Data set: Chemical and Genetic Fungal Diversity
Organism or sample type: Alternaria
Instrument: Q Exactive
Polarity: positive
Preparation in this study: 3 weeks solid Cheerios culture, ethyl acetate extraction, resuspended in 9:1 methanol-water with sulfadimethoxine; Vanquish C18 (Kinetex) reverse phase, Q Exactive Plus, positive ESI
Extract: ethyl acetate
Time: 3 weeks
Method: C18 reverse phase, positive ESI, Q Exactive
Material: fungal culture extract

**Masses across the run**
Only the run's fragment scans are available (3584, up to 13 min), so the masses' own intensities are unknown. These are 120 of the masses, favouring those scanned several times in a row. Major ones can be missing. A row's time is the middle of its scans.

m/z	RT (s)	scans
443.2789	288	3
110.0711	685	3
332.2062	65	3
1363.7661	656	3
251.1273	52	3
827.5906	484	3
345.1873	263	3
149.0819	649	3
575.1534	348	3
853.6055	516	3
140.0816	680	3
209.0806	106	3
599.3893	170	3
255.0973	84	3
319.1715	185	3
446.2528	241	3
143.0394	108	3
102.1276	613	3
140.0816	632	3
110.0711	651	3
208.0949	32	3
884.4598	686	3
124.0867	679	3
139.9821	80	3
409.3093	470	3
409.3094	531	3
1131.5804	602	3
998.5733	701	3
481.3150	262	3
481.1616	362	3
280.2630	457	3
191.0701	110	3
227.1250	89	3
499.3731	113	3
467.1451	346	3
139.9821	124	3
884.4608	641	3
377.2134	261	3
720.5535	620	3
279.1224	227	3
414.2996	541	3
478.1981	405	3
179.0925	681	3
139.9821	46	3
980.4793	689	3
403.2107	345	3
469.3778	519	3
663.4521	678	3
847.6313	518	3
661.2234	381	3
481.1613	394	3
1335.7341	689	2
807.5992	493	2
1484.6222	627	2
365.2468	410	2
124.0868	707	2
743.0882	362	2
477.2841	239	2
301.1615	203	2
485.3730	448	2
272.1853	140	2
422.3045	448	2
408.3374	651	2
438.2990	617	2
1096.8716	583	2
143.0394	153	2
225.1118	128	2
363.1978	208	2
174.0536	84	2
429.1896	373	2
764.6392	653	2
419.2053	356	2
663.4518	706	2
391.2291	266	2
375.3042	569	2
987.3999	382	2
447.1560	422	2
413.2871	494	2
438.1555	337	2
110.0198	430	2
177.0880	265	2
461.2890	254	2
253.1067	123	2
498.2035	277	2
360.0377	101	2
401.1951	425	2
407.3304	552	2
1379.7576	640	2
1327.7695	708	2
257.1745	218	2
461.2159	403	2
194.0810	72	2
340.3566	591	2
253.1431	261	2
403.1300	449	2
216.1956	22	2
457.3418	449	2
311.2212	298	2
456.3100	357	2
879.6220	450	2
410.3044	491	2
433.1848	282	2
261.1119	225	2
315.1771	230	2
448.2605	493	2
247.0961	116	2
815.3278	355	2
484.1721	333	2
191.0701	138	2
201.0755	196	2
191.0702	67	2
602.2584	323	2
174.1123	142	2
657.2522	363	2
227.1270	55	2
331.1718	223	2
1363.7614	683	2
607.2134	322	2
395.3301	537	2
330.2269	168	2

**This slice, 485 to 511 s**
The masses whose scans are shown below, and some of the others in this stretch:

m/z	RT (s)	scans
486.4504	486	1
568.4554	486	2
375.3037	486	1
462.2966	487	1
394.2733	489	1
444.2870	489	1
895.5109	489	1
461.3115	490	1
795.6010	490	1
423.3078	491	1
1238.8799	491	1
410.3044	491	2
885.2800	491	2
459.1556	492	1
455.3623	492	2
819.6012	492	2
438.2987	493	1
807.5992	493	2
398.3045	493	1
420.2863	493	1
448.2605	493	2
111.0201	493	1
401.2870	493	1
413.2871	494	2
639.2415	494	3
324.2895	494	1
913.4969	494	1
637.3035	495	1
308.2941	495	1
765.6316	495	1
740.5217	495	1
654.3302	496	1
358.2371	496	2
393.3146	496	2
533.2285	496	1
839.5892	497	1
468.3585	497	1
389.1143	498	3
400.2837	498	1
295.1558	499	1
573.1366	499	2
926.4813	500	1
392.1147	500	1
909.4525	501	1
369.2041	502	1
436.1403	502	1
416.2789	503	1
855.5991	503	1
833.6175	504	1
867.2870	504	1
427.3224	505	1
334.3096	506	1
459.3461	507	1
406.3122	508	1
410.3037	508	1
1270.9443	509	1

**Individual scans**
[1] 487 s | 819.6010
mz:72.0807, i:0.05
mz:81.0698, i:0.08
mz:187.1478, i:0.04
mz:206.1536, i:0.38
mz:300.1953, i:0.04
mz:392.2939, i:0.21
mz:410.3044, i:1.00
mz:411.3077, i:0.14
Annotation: Tentative composition C54H79N2O4+. Another ion of the same compound would help confirm this.
Peak formulas, by exact mass:
72.0807 C4H10N+
81.0698 C6H9+
206.1536 C13H20NO+
392.2939 C27H38NO+
410.3044 C27H40NO2+

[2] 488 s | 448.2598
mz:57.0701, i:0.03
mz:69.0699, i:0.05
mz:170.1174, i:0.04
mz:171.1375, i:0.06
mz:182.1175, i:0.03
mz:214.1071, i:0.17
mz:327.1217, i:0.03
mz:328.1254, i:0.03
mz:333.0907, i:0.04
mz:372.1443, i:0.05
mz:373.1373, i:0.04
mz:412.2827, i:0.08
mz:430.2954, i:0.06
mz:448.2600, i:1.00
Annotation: Tentative composition C27H39KNO2+. Another ion of the same compound would help confirm this.

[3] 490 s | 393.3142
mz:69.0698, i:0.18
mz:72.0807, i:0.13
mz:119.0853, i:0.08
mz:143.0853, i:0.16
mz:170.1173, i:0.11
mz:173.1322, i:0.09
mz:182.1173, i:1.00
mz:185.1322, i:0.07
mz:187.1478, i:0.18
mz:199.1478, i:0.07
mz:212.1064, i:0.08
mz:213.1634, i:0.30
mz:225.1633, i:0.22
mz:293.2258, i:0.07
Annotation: Tentative composition C28H41O+. A better scan would help confirm this.

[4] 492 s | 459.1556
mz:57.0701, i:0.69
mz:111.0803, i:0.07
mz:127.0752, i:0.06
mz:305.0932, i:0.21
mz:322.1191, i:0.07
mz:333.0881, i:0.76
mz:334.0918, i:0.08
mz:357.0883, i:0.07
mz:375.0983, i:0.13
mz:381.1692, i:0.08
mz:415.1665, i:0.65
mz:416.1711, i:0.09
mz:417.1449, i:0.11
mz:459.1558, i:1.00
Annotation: Neutral losses: C2H2O to 417.1449, CO2 to 415.1665. Candidate ion formulas, none certain: C24H28O7P+, score 0.84. Assuming C24H28O7P+: assigned product ions: 417.1449 C22H26O6P+, 415.1665 C23H28O5P+, 375.0983 C19H20O6P+, 357.0883 C19H18O5P+, 333.0881 C17H18O5P+, 305.0932 C16H18O4P+, 127.0752 C7H11O2+, 111.0803 C7H11O+, 57.0701 C4H9+.

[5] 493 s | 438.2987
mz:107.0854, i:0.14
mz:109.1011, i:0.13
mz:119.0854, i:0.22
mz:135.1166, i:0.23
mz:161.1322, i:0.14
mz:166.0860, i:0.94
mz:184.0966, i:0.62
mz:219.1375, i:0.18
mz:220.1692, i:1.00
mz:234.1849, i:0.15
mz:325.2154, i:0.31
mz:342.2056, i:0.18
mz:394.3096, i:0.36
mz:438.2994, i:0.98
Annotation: Ion formula C28H40NO3+; adduct and structure open.
Peak formulas, by exact mass:
107.0854 C8H11+
109.1011 C8H13+
119.0854 C9H11+
135.1166 C10H15+
161.1322 C12H17+
166.0860 C9H12NO2+
184.0966 C9H14NO3+
219.1375 C14H19O2+
220.1692 C14H22NO+
234.1849 C15H24NO+
325.2154 C22H29O2+ (loss of C6H11NO)
342.2056 C21H28NO3+ (loss of C7H12)
394.3096 C27H40NO+ (loss of CO2)
438.2994 precursor

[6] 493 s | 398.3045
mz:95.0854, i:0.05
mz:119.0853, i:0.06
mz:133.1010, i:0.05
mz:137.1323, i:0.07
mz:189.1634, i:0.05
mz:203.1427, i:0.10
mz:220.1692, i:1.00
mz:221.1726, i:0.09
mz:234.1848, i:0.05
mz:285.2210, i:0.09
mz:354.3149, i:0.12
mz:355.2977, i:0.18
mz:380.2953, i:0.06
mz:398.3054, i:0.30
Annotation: Tentative composition C26H40NO2+.
Peak formulas, by exact mass:
95.0854 C7H11+
119.0853 C9H11+
133.1010 C10H13+
137.1323 C10H17+
189.1634 C14H21+
203.1427 C14H19O+ (loss of C12H21NO)
220.1692 C14H22NO+ (loss of C12H18O)
234.1848 C15H24NO+ (loss of C11H16O)
285.2210 C20H29O+ (loss of C6H11NO)
354.3149 C25H40N+ (loss of CO2)
355.2977 C25H39O+ (loss of HNCO)
380.2953 C26H38NO+ (loss of H2O)
398.3054 precursor

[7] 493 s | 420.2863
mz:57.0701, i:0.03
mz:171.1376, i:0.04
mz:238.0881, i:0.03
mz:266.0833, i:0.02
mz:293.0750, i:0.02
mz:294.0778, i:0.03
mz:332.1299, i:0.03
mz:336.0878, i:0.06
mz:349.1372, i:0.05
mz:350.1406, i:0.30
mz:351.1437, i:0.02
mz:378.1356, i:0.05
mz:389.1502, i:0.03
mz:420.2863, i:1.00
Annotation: Tentative composition C26H39NNaO2+. Another ion of the same compound would help confirm this.

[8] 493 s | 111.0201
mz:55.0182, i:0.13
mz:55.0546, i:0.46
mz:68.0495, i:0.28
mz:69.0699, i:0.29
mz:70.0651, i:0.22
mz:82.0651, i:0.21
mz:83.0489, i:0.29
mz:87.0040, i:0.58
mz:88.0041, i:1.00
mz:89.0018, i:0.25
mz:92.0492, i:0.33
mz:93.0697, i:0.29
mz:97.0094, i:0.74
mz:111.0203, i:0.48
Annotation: Fragments with one fitting formula: 55.0182 C3H3O+.

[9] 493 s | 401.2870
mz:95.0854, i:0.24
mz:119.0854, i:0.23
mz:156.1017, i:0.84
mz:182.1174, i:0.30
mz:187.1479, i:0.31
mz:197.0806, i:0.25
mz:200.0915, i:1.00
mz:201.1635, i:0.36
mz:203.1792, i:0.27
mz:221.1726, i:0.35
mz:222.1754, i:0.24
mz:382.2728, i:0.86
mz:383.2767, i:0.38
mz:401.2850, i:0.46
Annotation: Fragments with one fitting formula: 156.1017 C8H14NO2+, 119.0854 C9H11+, 95.0854 C7H11+.

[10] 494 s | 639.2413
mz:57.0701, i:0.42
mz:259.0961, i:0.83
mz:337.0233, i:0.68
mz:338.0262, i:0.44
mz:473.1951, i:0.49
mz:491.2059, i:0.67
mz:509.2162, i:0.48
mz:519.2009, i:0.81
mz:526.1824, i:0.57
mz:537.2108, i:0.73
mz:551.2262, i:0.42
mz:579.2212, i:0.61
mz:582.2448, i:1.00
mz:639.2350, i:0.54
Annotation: Formula C34H38O12 ([M+H]+), rings plus double bonds: 16. No structure assigned.
Peak formulas, by exact mass:
57.0701 C4H9+
259.0961 C15H15O4+
338.0262 C14H10O10+•
473.1951 C29H29O6+ (loss of C5H10O6)
491.2059 C29H31O7+ (loss of C5H8O5)
509.2162 C29H33O8+ (loss of C5H6O4)
519.2009 C30H31O8+ (loss of C4H8O4)
526.1824 C28H30O10+•
537.2108 C30H33O9+ (loss of C4H6O3)
551.2262 C31H35O9+ (loss of C3H4O3)
579.2212 C32H35O10+ (loss of C2H4O2)
582.2448 C32H38O10+•
639.2350 precursor

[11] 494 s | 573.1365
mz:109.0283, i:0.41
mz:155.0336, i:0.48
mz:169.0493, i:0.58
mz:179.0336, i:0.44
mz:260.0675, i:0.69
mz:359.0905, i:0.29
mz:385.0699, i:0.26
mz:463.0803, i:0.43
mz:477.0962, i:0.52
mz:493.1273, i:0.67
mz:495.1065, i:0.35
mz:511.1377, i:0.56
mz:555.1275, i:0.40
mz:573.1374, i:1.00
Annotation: Likely Xanthoquinodin A1, COC(=O)C12Oc3cc4c(c(O)c3C(O)=C1C(=O)CCC2O)C1C=CC2(C4)C(=O)c3cc(C)cc(O)c3C(O)=C2C1=O or a close isomer (C31H24O11, [M+H]+).
Peak formulas, by exact mass:
109.0283 C6H5O2+
155.0336 C7H7O4+
169.0493 C8H9O4+
179.0336 C9H7O4+
260.0675 C14H12O5+•
359.0905 C22H15O5+
385.0699 C23H13O6+ (loss of C8H12O5)
463.0803 C28H15O7+
477.0962 C29H17O7+
493.1273 C30H21O7+ (loss of CH4O4)
495.1065 C29H19O8+ (loss of C2H6O3)
511.1377 C30H23O8+ (loss of CH2O3)
555.1275 C31H23O10+ (loss of H2O)
573.1374 precursor
Possible structures for C31H24O11 [M+H]+ (probability):
Xanthoquinodin A1, COC(=O)C12Oc3cc4c(c(O)c3C(O)=C1C(=O)CCC2O)C1C=CC2(C4)C(=O)c3cc(C)cc(O)c3C(O)=C2C1=O 32%
Xanthoquinodin B9, COC(=O)C12Oc3c(c(O)cc4c3C3C=CC5(C4)C(=O)c4cc(C)cc(O)c4C(O)=C5C3=O)C(O)=C1C(=O)CCC2O 5%
not listed 63%

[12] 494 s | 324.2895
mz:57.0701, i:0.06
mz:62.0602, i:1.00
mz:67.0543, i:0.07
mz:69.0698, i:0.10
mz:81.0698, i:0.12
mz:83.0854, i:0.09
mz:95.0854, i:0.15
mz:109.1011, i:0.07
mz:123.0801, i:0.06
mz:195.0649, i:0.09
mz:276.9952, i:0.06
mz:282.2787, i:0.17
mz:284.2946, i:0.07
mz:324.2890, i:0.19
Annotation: Level 3: NAE 18:2 | C20H37NO2 | [M+H]+.
Peak formulas, by exact mass:
57.0701 C4H9+
62.0602 C2H8NO+
67.0543 C5H7+
69.0698 C5H9+
81.0698 C6H9+
83.0854 C6H11+
95.0854 C7H11+
109.1011 C8H13+
123.0801 C8H11O+
282.2787 C18H36NO+ (loss of C2H2O)
324.2890 precursor

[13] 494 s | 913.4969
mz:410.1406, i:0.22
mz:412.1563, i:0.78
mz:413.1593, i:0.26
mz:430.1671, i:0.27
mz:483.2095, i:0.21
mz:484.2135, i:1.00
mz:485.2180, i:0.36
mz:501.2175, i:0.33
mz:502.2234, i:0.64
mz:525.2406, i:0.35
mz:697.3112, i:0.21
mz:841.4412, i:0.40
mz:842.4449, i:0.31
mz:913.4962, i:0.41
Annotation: Unassigned.

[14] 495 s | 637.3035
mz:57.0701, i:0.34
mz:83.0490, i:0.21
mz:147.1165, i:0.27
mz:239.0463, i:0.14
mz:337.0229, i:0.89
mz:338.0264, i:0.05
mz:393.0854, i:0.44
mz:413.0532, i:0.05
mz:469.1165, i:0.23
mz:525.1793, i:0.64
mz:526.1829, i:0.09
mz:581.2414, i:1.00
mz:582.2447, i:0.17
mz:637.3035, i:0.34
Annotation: Tentative composition C33H51O8P2+.
Peak formulas, by exact mass:
57.0701 C4H9+
83.0490 C5H7O+
147.1165 C11H15+
239.0463 C11H12O4P+
337.0229 C11H15O8P2+
393.0854 C15H23O8P2+
413.0532 C17H19O8P2+
469.1165 C21H27O8P2+ (loss of C12H24)
525.1793 C25H35O8P2+ (loss of C8H16)
581.2414 C29H43O8P2+ (loss of C4H8)
637.3035 precursor

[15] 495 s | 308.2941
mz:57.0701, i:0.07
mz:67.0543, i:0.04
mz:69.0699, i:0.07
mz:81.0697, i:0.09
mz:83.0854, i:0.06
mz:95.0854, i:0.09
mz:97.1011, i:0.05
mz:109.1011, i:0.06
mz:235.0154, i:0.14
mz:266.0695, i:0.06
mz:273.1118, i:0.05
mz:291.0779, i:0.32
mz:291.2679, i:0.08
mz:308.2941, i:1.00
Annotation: Tentative composition C20H38NO+.

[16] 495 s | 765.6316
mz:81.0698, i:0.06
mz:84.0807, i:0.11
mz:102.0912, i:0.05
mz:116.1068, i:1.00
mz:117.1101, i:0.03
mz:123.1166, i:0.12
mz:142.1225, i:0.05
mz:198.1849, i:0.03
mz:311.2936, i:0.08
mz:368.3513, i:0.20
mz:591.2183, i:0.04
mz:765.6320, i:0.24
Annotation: Fragments with one fitting formula: 142.1225 C8H16NO+, 123.1166 C9H15+, 116.1068 C6H14NO+, 84.0807 C5H10N+, 81.0698 C6H9+.

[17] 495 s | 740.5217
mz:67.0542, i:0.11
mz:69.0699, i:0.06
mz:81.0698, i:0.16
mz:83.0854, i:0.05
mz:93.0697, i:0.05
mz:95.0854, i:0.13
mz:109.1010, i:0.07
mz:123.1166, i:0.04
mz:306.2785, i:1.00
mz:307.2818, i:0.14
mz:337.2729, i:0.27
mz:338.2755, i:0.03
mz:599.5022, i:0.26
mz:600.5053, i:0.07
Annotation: Ion C41H75NO8P+, likely [M+H]+ of C41H74NO8P; structure open. Class: Glycerophospholipids.
Peak formulas, by exact mass:
67.0542 C5H7+
69.0699 C5H9+
81.0698 C6H9+
83.0854 C6H11+
93.0697 C7H9+
95.0854 C7H11+
109.1010 C8H13+
123.1166 C9H15+
306.2785 C20H36NO+
337.2729 C21H37O3+
599.5022 C39H67O4+ (loss of C2H8NO4P)

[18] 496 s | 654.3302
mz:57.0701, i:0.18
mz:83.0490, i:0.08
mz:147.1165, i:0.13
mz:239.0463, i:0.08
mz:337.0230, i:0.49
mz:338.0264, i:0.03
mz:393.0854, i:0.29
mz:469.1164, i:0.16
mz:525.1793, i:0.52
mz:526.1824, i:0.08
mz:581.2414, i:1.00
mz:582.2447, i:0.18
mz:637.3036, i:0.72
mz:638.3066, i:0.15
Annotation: [M+NH4]+ of C33H50O8P2; best candidate, uncertain: CC(C)(C)c1ccc(OP2(=O)OCC3(CO2)COP(=O)(Oc2ccc(C(C)(C)C)cc2C(C)(C)C)OC3)c(C(C)(C)C)c1. Class: Organic phosphoric acids and derivatives.
Peak formulas, by exact mass:
57.0701 C4H9+
83.0490 C5H7O+
147.1165 C11H15+
239.0463 C11H12O4P+
337.0230 C11H15O8P2+
393.0854 C15H23O8P2+
469.1164 C21H27O8P2+ (loss of C12H27N)
525.1793 C25H35O8P2+ (loss of C8H19N)
581.2414 C29H43O8P2+ (loss of C4H11N)
637.3036 C33H51O8P2+ (loss of NH3)
Possible structures for C33H50O8P2 [M+NH4]+ (probability):
CC(C)(C)c1ccc(OP2(=O)OCC3(CO2)COP(=O)(Oc2ccc(C(C)(C)C)cc2C(C)(C)C)OC3)c(C(C)(C)C)c1 65%
not listed 35%

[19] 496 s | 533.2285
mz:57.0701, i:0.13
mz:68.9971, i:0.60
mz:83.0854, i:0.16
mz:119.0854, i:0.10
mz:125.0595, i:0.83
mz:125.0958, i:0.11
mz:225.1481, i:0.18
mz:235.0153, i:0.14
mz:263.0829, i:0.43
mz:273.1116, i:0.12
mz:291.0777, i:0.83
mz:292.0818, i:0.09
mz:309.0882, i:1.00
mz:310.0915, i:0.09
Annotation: Fragments with one fitting formula: 125.0958 C8H13O+, 125.0595 C7H9O2+, 119.0854 C9H11+, 83.0854 C6H11+, 57.0701 C4H9+.

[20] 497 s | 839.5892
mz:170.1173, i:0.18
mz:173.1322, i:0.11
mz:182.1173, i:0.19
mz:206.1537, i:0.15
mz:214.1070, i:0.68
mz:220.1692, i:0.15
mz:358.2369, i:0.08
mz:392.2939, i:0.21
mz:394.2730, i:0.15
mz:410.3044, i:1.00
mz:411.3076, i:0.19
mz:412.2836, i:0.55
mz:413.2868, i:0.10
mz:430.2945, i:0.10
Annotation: Fragments with one fitting formula: 173.1322 C13H17+, 170.1173 C9H16NO2+.

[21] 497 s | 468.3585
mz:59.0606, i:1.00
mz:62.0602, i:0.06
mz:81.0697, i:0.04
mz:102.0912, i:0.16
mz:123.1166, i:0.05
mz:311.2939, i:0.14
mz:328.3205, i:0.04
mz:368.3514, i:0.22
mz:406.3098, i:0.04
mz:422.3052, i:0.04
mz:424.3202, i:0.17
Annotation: Fragments with one fitting formula: 123.1166 C9H15+, 102.0912 C5H12NO+, 62.0602 C2H8NO+, 59.0606 C2H7N2+. Candidate ion formulas, none certain: C29H46N3O2+, score 0.14.

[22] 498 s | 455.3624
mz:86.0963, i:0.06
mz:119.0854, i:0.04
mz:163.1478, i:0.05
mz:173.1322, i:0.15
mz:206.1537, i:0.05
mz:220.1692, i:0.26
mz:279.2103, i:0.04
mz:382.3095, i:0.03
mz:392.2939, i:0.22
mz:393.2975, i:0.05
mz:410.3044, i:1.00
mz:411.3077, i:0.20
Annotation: Ion C29H47N2O2+, likely [M+H]+ of C29H46N2O2; structure open.
Peak formulas, by exact mass:
86.0963 C5H12N+
163.1478 C12H19+
173.1322 C13H17+
206.1537 C13H20NO+
220.1692 C14H22NO+
279.2103 C21H27+ (loss of C8H20N2O2)
392.2939 C27H38NO+
410.3044 C27H40NO2+ (loss of C2H7N)
Possible structures for C29H46N2O2 [M+H]+ (probability):
CC(C)C1CN(C2=CCC3(C)C(CCC4C3CCC3(C)C4CCC3C(C)N(C)C)C2=O)C1=O 23%
not listed 77%

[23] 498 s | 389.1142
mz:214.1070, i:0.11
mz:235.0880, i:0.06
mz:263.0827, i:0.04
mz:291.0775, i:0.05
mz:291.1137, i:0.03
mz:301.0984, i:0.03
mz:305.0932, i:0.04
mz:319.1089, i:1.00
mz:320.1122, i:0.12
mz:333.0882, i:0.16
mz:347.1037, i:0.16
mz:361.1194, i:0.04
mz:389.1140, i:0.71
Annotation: Reads as metal adduct ion.

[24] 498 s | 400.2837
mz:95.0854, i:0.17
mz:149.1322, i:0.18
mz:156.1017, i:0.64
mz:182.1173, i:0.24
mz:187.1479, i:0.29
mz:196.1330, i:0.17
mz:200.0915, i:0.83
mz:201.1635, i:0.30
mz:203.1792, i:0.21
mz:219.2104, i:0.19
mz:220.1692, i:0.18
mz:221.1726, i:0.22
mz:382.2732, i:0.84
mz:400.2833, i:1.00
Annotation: Ion C25H38NO3+, likely [M+H]+ of C25H37NO3; structure open.
Peak formulas, by exact mass:
95.0854 C7H11+
149.1322 C11H17+
156.1017 C8H14NO2+
182.1173 C10H16NO2+
187.1479 C14H19+
196.1330 C11H18NO2+
201.1635 C15H21+ (loss of C10H17NO3)
203.1792 C15H23+ (loss of C10H15NO3)
219.2104 C16H27+ (loss of C9H11NO3)
220.1692 C14H22NO+ (loss of C11H16O2)
382.2732 C25H36NO2+ (loss of H2O)
400.2833 precursor
Possible structures for C25H37NO3 [M+H]+ (probability):
CC=C(C)C1C(C)=CC2CCCC(C)C2C1C(=O)C1=C(O)C(C(C)C)N(C)C1=O 42%
CC=C(C)C1C(C)=CC2CCCC(C)C2C1C(O)=C1C(=O)NC(C(C)CC)C1=O (in silico) 4%
not listed 54%

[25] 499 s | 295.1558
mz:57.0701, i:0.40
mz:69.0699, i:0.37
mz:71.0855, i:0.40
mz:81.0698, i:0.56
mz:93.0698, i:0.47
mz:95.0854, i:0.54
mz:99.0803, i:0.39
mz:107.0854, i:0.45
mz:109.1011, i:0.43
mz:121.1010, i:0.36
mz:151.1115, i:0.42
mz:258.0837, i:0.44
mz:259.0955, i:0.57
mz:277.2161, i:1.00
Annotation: Fragments with one fitting formula: 151.1115 C10H15O+, 121.1010 C9H13+, 109.1011 C8H13+, 107.0854 C8H11+, 99.0803 C6H11O+, 95.0854 C7H11+, 93.0698 C7H9+, 81.0698 C6H9+, 71.0855 C5H11+, 69.0699 C5H9+, 57.0701 C4H9+.

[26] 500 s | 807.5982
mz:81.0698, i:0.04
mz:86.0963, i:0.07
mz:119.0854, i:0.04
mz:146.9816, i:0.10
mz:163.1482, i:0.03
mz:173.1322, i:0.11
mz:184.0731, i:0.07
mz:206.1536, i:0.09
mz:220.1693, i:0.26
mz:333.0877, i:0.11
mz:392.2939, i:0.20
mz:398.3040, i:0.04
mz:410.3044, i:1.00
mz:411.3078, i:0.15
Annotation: Fragments with one fitting formula: 173.1322 C13H17+, 86.0963 C5H12N+.

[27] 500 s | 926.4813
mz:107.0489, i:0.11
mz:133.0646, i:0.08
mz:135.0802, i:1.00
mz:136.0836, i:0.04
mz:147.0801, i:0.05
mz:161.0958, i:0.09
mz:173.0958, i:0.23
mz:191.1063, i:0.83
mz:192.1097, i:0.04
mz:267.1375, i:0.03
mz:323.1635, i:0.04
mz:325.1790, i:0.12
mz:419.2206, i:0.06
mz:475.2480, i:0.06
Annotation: [M+NH4]+ of C57H64O10; best candidate, uncertain: CC(C)(c1ccc(OCC(O)COc2ccc(C(C)(C)c3ccc(OCC4CO4)cc3)cc2)cc1)c1ccc(OCC(O)COc2ccc(C(C)(C)c3ccc(OCC4CO4)cc3)cc2)cc1. Class: Benzene and substituted derivatives.
Peak formulas, by exact mass:
107.0489 C7H7O+
133.0646 C9H9O+
135.0802 C9H11O+
147.0801 C10H11O+
161.0958 C11H13O+
173.0958 C12H13O+
191.1063 C12H15O2+
325.1790 C21H25O3+
419.2206 C27H31O4+
475.2480 C30H35O5+
Possible structures for C57H64O10 [M+NH4]+ (probability):
CC(C)(c1ccc(OCC(O)COc2ccc(C(C)(C)c3ccc(OCC4CO4)cc3)cc2)cc1)c1ccc(OCC(O)COc2ccc(C(C)(C)c3ccc(OCC4CO4)cc3)cc2)cc1 65%
not listed 35%

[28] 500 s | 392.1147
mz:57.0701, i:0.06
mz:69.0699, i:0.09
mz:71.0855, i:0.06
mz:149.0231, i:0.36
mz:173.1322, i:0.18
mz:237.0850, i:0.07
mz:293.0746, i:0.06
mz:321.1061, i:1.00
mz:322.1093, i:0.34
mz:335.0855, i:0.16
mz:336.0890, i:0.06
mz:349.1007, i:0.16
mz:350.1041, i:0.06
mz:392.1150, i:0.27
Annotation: Fragments with one fitting formula: 173.1322 C13H17+, 71.0855 C5H11+, 69.0699 C5H9+, 57.0701 C4H9+.

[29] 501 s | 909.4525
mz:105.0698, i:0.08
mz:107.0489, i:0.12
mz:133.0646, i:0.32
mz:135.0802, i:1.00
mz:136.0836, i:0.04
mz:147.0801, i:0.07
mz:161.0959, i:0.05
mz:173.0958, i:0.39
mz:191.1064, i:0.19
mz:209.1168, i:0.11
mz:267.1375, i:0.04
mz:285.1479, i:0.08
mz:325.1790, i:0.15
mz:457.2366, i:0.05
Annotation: Elutes with scan 27, and together they fit one molecule, C57H64O10, as [M+NH4]+ there and [M+H]+ here. [M+H]+ of C57H64O10; best candidate, uncertain: CC(C)(c1ccc(OCC(O)COc2ccc(C(C)(C)c3ccc(OCC4CO4)cc3)cc2)cc1)c1ccc(OCC(O)COc2ccc(C(C)(C)c3ccc(OCC4CO4)cc3)cc2)cc1.
Peak formulas, by exact mass:
105.0698 C8H9+
107.0489 C7H7O+
133.0646 C9H9O+
135.0802 C9H11O+
147.0801 C10H11O+
161.0959 C11H13O+
173.0958 C12H13O+
191.1064 C12H15O2+
209.1168 C12H17O3+
285.1479 C18H21O3+
325.1790 C21H25O3+
457.2366 C30H33O4+
Possible structures for C57H64O10 [M+H]+ (probability):
CC(C)(c1ccc(OCC(O)COc2ccc(C(C)(C)c3ccc(OCC4CO4)cc3)cc2)cc1)c1ccc(OCC(O)COc2ccc(C(C)(C)c3ccc(OCC4CO4)cc3)cc2)cc1 56%
not listed 44%

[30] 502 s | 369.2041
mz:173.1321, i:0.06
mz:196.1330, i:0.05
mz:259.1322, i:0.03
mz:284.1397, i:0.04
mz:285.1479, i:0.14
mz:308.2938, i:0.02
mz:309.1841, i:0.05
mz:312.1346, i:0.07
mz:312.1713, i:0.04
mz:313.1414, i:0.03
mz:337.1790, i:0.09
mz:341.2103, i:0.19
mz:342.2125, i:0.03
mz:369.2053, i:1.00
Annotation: Neutral losses: CO to 341.2103, CH4O to 337.1790, C4H8 to 313.1414, C2H4O2 to 309.1841. Fragments with one fitting formula: 173.1321 C13H17+. Candidate ion formulas, none certain: C23H29O4+, score 0.19.

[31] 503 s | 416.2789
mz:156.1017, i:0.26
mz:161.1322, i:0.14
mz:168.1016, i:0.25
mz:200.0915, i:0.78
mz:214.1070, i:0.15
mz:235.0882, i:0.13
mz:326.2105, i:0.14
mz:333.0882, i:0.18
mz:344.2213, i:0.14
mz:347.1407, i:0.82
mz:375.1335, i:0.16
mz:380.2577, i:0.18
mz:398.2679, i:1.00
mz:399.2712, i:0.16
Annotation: Ion C25H38NO4+, likely [M+H]+ of C25H37NO4; structure open.
Peak formulas, by exact mass:
156.1017 C8H14NO2+
161.1322 C12H17+
168.1016 C9H14NO2+
200.0915 C9H14NO4+
214.1070 C10H16NO4+
326.2105 C21H28NO2+ (loss of C4H10O2)
344.2213 C21H30NO3+ (loss of C4H8O)
380.2577 C25H34NO2+ (loss of 2 H2O)
398.2679 C25H36NO3+ (loss of H2O)
Possible structures for C25H37NO4 [M+H]+ (probability):
CC1CC(C)C2C(C=CC(C3(C)OC3C)C2C(=O)C2=C(O)C(C(C)C)N(C)C2=O)C1 26%
not listed 74%

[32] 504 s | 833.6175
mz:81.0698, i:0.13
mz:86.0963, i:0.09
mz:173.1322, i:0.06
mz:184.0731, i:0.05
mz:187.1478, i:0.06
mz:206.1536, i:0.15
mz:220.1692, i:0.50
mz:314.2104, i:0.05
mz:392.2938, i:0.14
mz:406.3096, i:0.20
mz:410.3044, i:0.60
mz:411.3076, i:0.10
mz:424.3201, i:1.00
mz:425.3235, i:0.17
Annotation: Fragments with one fitting formula: 173.1322 C13H17+, 86.0963 C5H12N+, 81.0698 C6H9+.

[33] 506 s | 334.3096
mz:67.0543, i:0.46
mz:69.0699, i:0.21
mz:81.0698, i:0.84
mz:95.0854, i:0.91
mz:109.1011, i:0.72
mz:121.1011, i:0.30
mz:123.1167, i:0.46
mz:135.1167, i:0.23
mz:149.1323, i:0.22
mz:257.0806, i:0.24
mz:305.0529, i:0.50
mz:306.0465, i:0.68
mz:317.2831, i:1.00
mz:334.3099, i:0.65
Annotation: Ion formula C22H40NO+; adduct and structure open.
Peak formulas, by exact mass:
67.0543 C5H7+
69.0699 C5H9+
81.0698 C6H9+
95.0854 C7H11+
109.1011 C8H13+
121.1011 C9H13+
123.1167 C9H15+
135.1167 C10H15+ (loss of C12H25NO)
149.1323 C11H17+ (loss of C11H23NO)
317.2831 C22H37O+ (loss of NH3)
334.3099 precursor

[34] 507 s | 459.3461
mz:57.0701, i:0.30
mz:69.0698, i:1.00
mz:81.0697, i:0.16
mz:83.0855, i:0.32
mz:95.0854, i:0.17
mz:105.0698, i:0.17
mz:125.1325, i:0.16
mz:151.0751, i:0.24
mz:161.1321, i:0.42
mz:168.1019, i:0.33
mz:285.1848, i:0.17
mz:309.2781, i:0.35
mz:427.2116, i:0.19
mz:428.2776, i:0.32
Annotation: Ion formula C29H47O4+; adduct and structure open. A better scan would help confirm this.
Peak formulas, by exact mass:
57.0701 C4H9+
69.0698 C5H9+
81.0697 C6H9+
83.0855 C6H11+
95.0854 C7H11+
105.0698 C8H9+
125.1325 C9H17+
151.0751 C9H11O2+
161.1321 C12H17+
285.1848 C19H25O2+ (loss of C10H22O2)
309.2781 C20H37O2+ (loss of C9H10O2)

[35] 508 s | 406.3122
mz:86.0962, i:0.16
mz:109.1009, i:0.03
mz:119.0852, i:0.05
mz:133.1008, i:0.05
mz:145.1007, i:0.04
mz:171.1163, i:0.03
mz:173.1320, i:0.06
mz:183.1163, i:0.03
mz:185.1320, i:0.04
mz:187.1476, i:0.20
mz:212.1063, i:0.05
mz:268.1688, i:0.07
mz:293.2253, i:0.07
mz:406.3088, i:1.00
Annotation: Fragments with one fitting formula: 173.1320 C13H17+, 171.1163 C13H15+, 145.1007 C11H13+, 133.1008 C10H13+, 119.0852 C9H11+, 109.1009 C8H13+, 86.0962 C5H12N+. Possible markers: 86.0962 (leucine or isoleucine immonium).

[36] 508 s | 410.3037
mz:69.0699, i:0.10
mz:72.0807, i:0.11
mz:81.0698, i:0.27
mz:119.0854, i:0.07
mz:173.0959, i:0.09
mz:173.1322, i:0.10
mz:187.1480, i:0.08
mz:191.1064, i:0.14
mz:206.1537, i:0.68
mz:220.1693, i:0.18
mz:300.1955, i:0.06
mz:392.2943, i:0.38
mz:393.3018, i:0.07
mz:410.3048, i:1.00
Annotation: Ion formula C27H40NO2+; adduct and structure open.
Peak formulas, by exact mass:
69.0699 C5H9+
72.0807 C4H10N+
81.0698 C6H9+
119.0854 C9H11+
173.0959 C12H13O+
173.1322 C13H17+
187.1480 C14H19+
191.1064 C12H15O2+
206.1537 C13H20NO+
220.1693 C14H22NO+ (loss of C13H18O)
300.1955 C19H26NO2+ (loss of C8H14)
392.2943 C27H38NO+ (loss of H2O)
393.3018 C27H39NO+•
410.3048 precursor

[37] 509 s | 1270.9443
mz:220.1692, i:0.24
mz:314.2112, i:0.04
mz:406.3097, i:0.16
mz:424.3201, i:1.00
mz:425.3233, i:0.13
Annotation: Tentative composition C78H128NO12+. Another ion of the same compound would help confirm this.
Peak formulas, by exact mass:
220.1692 C14H22NO+
406.3097 C28H40NO+
424.3201 C28H42NO2+

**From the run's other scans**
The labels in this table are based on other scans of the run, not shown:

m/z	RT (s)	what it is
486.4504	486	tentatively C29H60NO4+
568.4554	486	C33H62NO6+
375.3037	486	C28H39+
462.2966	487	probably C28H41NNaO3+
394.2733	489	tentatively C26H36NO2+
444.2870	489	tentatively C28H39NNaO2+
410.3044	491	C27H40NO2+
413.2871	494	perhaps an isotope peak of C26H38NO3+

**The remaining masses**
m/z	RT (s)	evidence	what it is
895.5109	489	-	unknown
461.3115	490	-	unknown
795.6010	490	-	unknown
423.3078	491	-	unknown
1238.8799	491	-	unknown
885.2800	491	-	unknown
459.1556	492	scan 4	unknown
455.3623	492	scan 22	probably C29H46N2O2 [M+H]+
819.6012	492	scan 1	tentatively C54H79N2O4+
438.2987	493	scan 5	C28H40NO3+
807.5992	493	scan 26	unknown
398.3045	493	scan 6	tentatively C26H40NO2+
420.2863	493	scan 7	tentatively C26H39NNaO2+
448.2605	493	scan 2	tentatively C27H39KNO2+
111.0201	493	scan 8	unknown
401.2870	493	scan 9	unknown
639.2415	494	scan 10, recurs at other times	probably C34H38O12 [M+H]+ (perhaps background, or a peak's tail)
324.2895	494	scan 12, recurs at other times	NAE 18:2, C20H37NO2 [M+H]+ (perhaps background, or a peak's tail)
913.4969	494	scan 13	unknown
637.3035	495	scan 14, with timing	probably [M+H]+ of the molecule that gives 654.3302 (C33H50O8P2), usually a lab contaminant
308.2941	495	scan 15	tentatively C20H38NO+
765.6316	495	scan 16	unknown
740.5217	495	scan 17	probably C41H74NO8P [M+H]+
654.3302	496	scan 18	tentatively CC(C)(C)c1ccc(OP2(=O)OCC3(CO2)COP(=O)(Oc2ccc(C(C)(C)C)cc2C(C)(C)C)OC3)c(C(C)(C)C)c1, C33H50O8P2 [M+NH4]+, usually a lab contaminant
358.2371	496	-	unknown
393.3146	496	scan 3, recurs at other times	tentatively C28H41O+ (perhaps background, or a peak's tail)
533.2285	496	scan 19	unknown
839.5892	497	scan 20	unknown
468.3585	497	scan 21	unknown
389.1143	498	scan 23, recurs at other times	probably a metal adduct ion (perhaps background, or a peak's tail)
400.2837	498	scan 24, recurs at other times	probably C25H37NO3 [M+H]+ (perhaps background, or a peak's tail)
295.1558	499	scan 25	unknown
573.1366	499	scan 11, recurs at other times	likely Xanthoquinodin A1 or an isomer, C31H24O11 [M+H]+ (perhaps background, or a peak's tail)
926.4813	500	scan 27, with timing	probably [M+NH4]+ of the molecule that gives 909.4525 (C57H64O10), usually a lab contaminant
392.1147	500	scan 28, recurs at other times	unknown (perhaps background, or a peak's tail)
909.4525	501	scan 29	tentatively CC(C)(c1ccc(OCC(O)COc2ccc(C(C)(C)c3ccc(OCC4CO4)cc3)cc2)cc1)c1ccc(OCC(O)COc2ccc(C(C)(C)c3ccc(OCC4CO4)cc3)cc2)cc1, C57H64O10 [M+H]+, usually a lab contaminant
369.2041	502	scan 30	unknown
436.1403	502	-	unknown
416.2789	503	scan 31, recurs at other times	probably C25H37NO4 [M+H]+ (perhaps background, or a peak's tail)
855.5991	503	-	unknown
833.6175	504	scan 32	unknown
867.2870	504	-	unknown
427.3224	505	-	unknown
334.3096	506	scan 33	C22H40NO+
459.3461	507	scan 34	probably C29H47O4+
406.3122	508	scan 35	unknown
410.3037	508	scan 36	C27H40NO2+
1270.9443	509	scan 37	tentatively C78H128NO12+

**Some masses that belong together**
- At 496 s, 2 masses probably come from one molecule, tentatively CC(C)(C)c1ccc(OP2(=O)OCC3(CO2)COP(=O)(Oc2ccc(C(C)(C)C)cc2C(C)(C)C)OC3)c(C(C)(C)C)c1 (C33H50O8P2), usually a lab contaminant: 654.3302 [M+NH4]+ and 637.3035 [M+H]+.
- At 501 s, 2 masses probably come from one molecule, tentatively CC(C)(c1ccc(OCC(O)COc2ccc(C(C)(C)c3ccc(OCC4CO4)cc3)cc2)cc1)c1ccc(OCC(O)COc2ccc(C(C)(C)c3ccc(OCC4CO4)cc3)cc2)cc1 (C57H64O10), usually a lab contaminant: 909.4525 [M+H]+ and 926.4813 [M+NH4]+.